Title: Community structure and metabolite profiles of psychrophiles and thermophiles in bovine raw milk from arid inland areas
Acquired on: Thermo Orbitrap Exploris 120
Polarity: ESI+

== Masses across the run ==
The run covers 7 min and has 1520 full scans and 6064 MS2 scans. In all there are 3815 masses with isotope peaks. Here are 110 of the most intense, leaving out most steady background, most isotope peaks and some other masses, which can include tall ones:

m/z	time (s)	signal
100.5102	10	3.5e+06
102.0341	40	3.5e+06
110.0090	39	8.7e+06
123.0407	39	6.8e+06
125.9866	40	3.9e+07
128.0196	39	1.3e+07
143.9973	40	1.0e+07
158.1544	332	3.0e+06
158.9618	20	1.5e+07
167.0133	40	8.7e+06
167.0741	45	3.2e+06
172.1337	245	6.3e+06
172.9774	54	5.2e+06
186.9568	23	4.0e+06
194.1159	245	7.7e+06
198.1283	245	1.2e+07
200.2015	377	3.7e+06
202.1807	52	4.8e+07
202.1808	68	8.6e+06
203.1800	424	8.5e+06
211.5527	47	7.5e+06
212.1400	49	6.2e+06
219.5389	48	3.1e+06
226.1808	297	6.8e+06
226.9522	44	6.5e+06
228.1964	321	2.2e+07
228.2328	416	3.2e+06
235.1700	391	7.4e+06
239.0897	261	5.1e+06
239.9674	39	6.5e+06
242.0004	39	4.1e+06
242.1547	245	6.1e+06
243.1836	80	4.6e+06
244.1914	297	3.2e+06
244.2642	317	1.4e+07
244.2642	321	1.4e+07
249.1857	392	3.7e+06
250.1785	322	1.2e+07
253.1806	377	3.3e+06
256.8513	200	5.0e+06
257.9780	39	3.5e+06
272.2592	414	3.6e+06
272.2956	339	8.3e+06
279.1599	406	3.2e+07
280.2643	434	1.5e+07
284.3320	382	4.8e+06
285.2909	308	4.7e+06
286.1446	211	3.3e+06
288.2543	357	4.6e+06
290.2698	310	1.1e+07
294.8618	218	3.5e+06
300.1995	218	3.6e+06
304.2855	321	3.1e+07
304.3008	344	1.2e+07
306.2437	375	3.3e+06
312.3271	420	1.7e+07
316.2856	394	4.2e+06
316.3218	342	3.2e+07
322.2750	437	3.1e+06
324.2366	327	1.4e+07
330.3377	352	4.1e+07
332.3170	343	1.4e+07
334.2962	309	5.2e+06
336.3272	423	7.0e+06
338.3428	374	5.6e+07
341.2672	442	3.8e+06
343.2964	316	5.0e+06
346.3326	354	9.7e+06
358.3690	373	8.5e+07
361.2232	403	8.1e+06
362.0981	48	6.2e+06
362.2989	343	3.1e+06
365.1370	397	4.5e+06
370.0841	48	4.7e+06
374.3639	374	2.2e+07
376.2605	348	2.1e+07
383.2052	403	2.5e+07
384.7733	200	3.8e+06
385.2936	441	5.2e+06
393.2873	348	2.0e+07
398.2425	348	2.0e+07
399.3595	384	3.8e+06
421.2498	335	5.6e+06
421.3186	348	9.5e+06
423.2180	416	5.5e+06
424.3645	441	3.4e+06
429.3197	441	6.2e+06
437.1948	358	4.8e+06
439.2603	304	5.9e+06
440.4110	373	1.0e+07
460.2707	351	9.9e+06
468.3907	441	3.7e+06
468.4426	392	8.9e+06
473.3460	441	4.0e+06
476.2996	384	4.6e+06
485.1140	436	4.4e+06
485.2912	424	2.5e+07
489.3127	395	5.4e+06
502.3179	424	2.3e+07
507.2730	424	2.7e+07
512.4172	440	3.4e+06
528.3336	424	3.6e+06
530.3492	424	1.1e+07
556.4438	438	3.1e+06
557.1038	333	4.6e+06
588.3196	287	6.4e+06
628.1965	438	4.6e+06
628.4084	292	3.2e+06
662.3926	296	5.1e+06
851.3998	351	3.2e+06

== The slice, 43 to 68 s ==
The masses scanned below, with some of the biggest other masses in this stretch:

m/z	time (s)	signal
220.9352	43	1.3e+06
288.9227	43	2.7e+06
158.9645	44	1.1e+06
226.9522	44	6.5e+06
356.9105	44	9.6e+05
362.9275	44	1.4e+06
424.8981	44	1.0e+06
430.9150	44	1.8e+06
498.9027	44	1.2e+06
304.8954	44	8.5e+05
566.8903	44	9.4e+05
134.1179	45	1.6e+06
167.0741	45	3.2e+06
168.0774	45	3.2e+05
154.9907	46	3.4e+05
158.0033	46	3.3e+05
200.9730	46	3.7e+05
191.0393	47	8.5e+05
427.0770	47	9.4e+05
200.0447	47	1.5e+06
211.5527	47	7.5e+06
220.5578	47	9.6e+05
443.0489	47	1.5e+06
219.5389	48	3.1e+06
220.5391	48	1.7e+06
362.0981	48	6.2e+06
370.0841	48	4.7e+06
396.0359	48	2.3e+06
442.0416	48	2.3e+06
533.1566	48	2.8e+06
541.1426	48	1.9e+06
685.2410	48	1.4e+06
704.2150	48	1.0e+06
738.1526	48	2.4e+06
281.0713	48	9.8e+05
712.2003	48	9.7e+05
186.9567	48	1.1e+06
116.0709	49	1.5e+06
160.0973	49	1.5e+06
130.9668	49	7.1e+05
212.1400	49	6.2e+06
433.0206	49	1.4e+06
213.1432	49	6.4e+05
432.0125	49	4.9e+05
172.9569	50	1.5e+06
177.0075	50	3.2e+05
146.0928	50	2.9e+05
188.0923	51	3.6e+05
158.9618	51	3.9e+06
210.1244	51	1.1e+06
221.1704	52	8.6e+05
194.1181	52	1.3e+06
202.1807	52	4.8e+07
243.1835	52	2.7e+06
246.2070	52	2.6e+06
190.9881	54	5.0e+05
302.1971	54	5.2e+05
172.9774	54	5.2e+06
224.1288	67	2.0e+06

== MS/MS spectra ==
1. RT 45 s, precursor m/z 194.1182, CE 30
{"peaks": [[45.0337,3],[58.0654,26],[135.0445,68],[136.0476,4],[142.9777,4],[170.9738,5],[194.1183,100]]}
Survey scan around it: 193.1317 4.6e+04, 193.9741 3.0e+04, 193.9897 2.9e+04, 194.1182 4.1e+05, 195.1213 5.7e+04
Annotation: [M]+ of C11H16NO2; best candidate, uncertain: (4-carboxyphenyl)methyl-trimethylazanium, C[N+](C)(C)Cc1ccc(C(=O)O)cc1. Confidence 0.57.
Assigned peaks:
194.1183 = C11H16NO2+ (precursor)
135.0445 = C8H7O2+ loss of C3H9N
58.0654 = C3H8N+
45.0337 = C2H5O+
Candidates for C11H16NO2 [M]+, with the chance of each:
(4-carboxyphenyl)methyl-trimethylazanium, C[N+](C)(C)Cc1ccc(C(=O)O)cc1: 0.57
(3-carboxyphenyl)methyl-trimethylazanium, C[N+](C)(C)Cc1cccc(C(=O)O)c1: 0.06
none of these: 0.37

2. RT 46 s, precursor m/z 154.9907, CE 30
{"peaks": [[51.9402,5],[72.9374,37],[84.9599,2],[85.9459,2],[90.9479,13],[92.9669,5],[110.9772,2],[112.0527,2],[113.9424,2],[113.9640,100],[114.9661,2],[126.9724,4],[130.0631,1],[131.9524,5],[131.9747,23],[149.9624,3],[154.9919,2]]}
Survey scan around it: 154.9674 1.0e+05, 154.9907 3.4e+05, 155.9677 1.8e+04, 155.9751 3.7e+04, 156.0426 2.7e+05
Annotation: Likely inorganic or metal-containing ion. Confidence 0.80.

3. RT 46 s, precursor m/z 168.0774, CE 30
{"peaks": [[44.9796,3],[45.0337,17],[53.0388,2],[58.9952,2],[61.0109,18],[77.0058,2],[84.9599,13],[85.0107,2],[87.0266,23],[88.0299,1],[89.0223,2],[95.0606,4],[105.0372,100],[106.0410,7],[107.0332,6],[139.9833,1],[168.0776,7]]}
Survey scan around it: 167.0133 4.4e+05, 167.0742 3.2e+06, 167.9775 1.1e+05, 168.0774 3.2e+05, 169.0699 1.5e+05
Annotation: [M+H]+ of C6H14O3S; best candidate, uncertain: 2-[2-(2-hydroxyethylsulfanyl)ethoxy]ethanol, OCCOCCSCCO. The selected precursor is its M+1 isotope peak. Confidence 0.65.

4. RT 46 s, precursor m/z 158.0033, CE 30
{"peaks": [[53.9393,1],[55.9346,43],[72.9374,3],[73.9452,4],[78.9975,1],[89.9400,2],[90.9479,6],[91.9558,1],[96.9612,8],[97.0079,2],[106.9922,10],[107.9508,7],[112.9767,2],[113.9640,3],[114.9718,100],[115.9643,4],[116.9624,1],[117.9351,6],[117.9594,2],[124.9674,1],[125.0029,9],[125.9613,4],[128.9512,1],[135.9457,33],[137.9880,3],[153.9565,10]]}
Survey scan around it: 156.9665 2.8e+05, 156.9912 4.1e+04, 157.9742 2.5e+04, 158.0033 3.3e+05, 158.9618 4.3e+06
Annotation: Likely inorganic or metal-containing ion. Confidence 0.80.

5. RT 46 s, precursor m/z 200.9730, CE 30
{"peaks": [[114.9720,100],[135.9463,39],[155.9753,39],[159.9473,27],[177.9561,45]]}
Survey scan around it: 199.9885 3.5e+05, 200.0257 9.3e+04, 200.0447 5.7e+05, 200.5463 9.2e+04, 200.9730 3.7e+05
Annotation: Likely inorganic or metal-containing ion. Confidence 0.65.

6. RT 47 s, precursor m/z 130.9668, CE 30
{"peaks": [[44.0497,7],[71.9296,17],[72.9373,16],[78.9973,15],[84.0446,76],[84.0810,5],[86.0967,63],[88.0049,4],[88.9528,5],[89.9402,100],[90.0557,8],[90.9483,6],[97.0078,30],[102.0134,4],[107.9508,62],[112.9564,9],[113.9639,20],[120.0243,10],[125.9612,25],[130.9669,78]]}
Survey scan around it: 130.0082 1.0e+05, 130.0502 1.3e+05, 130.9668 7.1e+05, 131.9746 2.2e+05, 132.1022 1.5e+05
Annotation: Probably not a sample metabolite as such: iron adduct ion, FeC2H5NO2+. Confidence 0.97.

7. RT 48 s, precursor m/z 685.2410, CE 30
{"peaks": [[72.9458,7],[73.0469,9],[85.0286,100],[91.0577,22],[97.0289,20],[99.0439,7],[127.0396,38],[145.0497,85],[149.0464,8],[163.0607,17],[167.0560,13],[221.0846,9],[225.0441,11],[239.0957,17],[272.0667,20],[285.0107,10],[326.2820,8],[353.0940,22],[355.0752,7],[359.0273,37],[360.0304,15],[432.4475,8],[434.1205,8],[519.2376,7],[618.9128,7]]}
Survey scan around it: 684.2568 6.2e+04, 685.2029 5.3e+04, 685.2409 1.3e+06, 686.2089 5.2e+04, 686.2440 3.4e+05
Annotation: Tentative composition C24H45O22+. Confidence 0.86.
Assigned peaks:
353.0940 = C9H21O14+
167.0560 = C5H11O6+
163.0607 = C6H11O5+
145.0497 = C6H9O4+
127.0396 = C6H7O3+
99.0439 = C5H7O2+
97.0289 = C5H5O2+
85.0286 = C4H5O2+

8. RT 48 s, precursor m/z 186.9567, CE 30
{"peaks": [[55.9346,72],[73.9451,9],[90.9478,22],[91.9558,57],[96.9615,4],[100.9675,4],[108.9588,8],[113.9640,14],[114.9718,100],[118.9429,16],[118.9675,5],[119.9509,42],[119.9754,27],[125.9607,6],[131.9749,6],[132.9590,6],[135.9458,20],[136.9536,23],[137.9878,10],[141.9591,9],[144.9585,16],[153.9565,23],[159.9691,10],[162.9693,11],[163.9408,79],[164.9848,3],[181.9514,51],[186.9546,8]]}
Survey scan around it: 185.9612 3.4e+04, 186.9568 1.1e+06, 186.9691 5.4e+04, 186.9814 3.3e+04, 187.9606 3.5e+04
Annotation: Likely inorganic or metal-containing ion. Confidence 0.80.

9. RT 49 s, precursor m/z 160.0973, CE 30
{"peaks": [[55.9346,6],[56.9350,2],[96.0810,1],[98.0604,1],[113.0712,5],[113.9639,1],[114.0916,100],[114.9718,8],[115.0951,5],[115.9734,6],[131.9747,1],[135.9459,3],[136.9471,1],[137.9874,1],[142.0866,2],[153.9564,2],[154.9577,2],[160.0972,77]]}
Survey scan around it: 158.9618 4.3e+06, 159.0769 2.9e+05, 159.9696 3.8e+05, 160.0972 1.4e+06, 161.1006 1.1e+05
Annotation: Likely formula C7H13NO3 ([M+H]+, ion C7H14NO3+). Confidence 0.99.
Assigned peaks:
160.0972 = C7H14NO3+ (precursor)
114.0916 = C6H12NO+ loss of CH2O2

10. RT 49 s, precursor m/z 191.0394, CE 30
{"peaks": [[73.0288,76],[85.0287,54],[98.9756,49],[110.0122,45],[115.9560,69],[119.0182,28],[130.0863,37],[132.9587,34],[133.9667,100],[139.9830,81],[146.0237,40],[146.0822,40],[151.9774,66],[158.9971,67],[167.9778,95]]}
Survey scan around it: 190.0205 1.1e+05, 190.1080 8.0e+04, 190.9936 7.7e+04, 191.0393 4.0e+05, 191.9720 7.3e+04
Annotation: Likely multiply charged ion. This ion alone may not settle the call. Confidence 0.90.

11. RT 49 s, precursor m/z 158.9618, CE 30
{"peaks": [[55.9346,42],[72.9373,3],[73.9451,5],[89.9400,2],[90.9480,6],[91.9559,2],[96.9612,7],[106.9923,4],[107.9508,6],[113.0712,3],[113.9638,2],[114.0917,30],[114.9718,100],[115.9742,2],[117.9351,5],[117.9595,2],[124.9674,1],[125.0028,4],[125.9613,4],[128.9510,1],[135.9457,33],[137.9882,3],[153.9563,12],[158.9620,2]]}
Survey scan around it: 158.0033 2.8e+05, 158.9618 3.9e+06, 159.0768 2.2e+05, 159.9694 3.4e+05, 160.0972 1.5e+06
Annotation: Likely salt cluster ion. Confidence 0.80.

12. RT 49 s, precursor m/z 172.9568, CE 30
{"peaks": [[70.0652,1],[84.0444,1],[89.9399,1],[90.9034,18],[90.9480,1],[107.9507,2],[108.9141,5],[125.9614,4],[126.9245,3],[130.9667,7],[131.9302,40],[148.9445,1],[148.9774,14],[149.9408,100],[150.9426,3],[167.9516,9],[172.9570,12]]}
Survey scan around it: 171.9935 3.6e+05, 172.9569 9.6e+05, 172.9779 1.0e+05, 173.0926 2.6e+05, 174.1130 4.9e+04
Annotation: Likely inorganic or metal-containing ion. Confidence 0.80.

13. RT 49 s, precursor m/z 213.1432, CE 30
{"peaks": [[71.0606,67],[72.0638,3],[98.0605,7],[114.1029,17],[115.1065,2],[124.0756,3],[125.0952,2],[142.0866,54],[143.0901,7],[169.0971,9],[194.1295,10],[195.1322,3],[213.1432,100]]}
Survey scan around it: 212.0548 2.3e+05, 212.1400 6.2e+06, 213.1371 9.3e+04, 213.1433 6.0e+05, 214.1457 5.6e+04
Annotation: Composition C10H18N3O2+; not identified further. The selected precursor is its M+1 isotope peak. Confidence 0.98.

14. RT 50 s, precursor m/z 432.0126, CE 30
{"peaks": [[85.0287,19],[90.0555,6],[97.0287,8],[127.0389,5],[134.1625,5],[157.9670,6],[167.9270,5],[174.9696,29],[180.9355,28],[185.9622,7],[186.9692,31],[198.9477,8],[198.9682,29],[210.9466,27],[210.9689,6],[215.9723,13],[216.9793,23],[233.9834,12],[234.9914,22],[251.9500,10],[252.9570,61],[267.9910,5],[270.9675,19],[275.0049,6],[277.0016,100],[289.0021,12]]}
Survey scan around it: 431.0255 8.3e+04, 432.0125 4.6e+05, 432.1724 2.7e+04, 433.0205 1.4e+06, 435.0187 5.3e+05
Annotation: Fragments with one fitting formula: 97.0287 C5H5O2+, 90.0555 C3H8NO2+, 85.0287 C4H5O2+.

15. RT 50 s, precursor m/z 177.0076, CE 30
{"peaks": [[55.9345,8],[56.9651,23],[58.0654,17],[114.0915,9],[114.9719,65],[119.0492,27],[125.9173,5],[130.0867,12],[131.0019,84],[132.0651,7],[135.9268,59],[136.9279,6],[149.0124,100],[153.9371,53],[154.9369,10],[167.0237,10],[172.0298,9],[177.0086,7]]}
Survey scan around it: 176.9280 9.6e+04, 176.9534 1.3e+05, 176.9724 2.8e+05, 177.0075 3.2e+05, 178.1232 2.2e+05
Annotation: Probably not a sample metabolite as such: iron adduct ion, FeC2H9N4O2+. Confidence 0.66. The spectrum may be mixed.

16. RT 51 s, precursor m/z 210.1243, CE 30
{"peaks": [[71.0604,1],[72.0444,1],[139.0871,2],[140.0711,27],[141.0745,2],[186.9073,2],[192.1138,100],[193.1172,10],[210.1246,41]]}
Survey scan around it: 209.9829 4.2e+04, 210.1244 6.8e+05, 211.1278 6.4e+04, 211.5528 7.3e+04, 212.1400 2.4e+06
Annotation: Likely formula C10H15N3O2 ([M+H]+, ion C10H16N3O2+). Confidence 0.85.
Assigned peaks:
210.1246 = C10H16N3O2+ (precursor)
192.1138 = C10H14N3O+ loss of H2O
140.0711 = C7H10NO2+ loss of C3H6N2

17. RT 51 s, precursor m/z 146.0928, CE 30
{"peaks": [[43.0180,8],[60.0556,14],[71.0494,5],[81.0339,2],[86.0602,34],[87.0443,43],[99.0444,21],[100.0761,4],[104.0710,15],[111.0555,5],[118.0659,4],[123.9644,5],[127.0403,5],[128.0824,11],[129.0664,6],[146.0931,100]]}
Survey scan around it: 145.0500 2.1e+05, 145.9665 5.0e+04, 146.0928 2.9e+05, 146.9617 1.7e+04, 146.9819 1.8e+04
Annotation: [M+H]+ of C5H11N3O2. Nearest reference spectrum 4-guanidinobutanoic acid, O=C(O)CCCNC(=N)N; the fit is partial, so an isomer is as likely.
Assigned peaks:
146.0931 = C5H12N3O2+ (precursor)
129.0664 = C5H9N2O2+ loss of NH3
128.0824 = C5H10N3O+ loss of H2O
111.0555 = C5H7N2O+ loss of H2O + NH3
104.0710 = C4H10NO2+ loss of CH2N2
87.0443 = C4H7O2+ loss of CH5N3
86.0602 = C4H8NO+ loss of CH4N2O
43.0180 = C2H3O+

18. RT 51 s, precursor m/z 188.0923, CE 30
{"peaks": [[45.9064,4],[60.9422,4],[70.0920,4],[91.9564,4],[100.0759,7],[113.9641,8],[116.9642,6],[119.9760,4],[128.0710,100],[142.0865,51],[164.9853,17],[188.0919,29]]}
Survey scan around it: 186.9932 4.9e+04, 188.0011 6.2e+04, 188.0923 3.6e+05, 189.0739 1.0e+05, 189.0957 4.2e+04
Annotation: Likely formula C8H13NO4 ([M+H]+, ion C8H14NO4+). Confidence 0.95.
Assigned peaks:
188.0919 = C8H14NO4+ (precursor)
142.0865 = C7H12NO2+ loss of CH2O2
128.0710 = C6H10NO2+ loss of C2H4O2
100.0759 = C5H10NO+ loss of C3H4O3
Candidates for C8H13NO4 [M+H]+, with the chance of each:
1-(2-carboxyethyl)pyrrolidine-2-carboxylic acid, O=C(O)CCN1CCCC1C(=O)O: 0.50
none of these: 0.50

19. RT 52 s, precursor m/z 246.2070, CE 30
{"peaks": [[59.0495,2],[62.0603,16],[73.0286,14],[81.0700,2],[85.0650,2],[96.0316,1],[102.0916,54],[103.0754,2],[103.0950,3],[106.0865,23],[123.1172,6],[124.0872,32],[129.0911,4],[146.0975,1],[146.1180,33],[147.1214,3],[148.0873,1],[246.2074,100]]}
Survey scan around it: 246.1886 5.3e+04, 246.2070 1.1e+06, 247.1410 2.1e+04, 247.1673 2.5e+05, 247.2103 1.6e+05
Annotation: Likely formula C13H27NO3 ([M+H]+, ion C13H28NO3+). Confidence 0.93.
Assigned peaks:
246.2074 = C13H28NO3+ (precursor)
146.1180 = C7H16NO2+
129.0911 = C7H13O2+
123.1172 = C9H15+
106.0865 = C4H12NO2+
103.0754 = C5H11O2+
102.0916 = C5H12NO+
85.0650 = C5H9O+
73.0286 = C3H5O2+
62.0603 = C2H8NO+
Candidates for C13H27NO3 [M+H]+, with the chance of each:
CC1(C)CC(O)CC(C)(C)N1CCOCCO (in silico): 0.18
CC1(C)CC(OCCO)CC(C)(C)N1CCO: 0.05
CC(C)(O)CON1C(C)(C)CC(O)CC1(C)C: 0.03
none of these: 0.74

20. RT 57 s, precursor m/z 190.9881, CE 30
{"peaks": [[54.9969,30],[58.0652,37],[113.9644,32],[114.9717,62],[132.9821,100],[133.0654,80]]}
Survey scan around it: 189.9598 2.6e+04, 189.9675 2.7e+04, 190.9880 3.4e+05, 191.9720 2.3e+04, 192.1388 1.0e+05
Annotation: Likely inorganic or metal-containing ion. Confidence 0.80.

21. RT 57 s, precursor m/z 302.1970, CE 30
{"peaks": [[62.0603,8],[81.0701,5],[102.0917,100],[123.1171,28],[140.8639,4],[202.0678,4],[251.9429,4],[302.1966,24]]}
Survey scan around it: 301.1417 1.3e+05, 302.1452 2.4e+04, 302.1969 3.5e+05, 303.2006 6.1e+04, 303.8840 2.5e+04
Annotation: [M+H]+ of C15H27NO5; best candidate, uncertain: CC1(C)CC(OC(=O)CCC(=O)O)CC(C)(C)N1CCO. Confidence 0.64.
Assigned peaks:
302.1966 = C15H28NO5+ (precursor)
123.1171 = C9H15+
102.0917 = C5H12NO+
81.0701 = C6H9+
62.0603 = C2H8NO+
Candidates for C15H27NO5 [M+H]+, with the chance of each:
CC1(C)CC(OC(=O)CCC(=O)O)CC(C)(C)N1CCO: 0.64
CC1(C)CC(O)CC(C)(C)N1CCOC(=O)CCC(=O)O: 0.05
CCON1C(C)(C)CC(OC(=O)CCC(=O)O)CC1(C)C: 0.04
CC(O)N1C(C)(C)CC(OC(=O)CCC(=O)O)CC1(C)C: 0.03
none of these: 0.24

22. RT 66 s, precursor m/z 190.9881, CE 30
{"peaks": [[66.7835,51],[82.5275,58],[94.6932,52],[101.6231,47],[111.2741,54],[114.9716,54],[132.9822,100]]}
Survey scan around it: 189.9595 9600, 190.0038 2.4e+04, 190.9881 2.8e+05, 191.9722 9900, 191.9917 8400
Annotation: Likely inorganic or metal-containing ion. A better scan would help confirm this. Confidence 0.78.

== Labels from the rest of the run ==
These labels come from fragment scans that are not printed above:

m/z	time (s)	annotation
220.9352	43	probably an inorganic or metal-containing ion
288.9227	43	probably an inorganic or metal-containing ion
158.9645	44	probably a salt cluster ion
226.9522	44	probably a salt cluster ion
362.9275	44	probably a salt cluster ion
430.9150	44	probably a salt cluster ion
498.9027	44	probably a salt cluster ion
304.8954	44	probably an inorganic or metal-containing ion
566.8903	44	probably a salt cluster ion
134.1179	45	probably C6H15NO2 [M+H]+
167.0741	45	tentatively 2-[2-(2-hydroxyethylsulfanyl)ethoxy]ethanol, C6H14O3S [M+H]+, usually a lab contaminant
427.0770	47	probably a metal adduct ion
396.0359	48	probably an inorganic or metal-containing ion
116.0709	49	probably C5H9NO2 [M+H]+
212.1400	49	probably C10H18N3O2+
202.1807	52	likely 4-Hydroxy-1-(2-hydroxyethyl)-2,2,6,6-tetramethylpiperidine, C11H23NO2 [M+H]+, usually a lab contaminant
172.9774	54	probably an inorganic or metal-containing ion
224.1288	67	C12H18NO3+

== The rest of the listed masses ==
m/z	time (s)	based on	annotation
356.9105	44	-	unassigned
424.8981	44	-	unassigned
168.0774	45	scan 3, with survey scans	probably an isotope peak of 167.0741
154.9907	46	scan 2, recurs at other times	probably an inorganic or metal-containing ion (perhaps background, or a peak's tail)
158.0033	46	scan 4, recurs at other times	probably an inorganic or metal-containing ion (perhaps background, or a peak's tail)
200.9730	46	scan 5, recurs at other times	probably an inorganic or metal-containing ion (perhaps background, or a peak's tail)
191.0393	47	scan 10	probably a multiply charged ion
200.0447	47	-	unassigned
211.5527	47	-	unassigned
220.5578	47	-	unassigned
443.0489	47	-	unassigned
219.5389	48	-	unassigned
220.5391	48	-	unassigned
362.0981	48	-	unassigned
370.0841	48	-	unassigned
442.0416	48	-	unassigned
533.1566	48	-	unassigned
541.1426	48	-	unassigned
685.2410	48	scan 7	tentatively C24H45O22+
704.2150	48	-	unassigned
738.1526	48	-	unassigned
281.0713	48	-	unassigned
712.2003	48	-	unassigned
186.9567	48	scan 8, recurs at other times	probably an inorganic or metal-containing ion (perhaps background, or a peak's tail)
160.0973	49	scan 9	probably C7H13NO3 [M+H]+
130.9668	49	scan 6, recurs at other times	probably an iron adduct ion (perhaps background, or a peak's tail)
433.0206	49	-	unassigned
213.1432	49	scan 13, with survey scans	probably an isotope peak of 212.1400
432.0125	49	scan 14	unassigned
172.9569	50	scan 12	probably an inorganic or metal-containing ion
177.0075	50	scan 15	probably an iron adduct ion
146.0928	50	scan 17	tentatively 4-guanidinobutanoic acid or an isomer, C5H11N3O2 [M+H]+
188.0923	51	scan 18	probably C8H13NO4 [M+H]+
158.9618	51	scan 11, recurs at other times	probably a salt cluster ion (perhaps background, or a peak's tail)
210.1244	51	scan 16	probably C10H15N3O2 [M+H]+
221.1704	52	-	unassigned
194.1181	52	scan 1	tentatively (4-carboxyphenyl)methyl-trimethylazanium, C11H16NO2 [M]+, usually a lab contaminant
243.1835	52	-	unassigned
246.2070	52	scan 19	probably C13H27NO3 [M+H]+
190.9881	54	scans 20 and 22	probably an inorganic or metal-containing ion
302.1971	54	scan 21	tentatively CC1(C)CC(OC(=O)CCC(=O)O)CC(C)(C)N1CCO, C15H27NO5 [M+H]+, usually a lab contaminant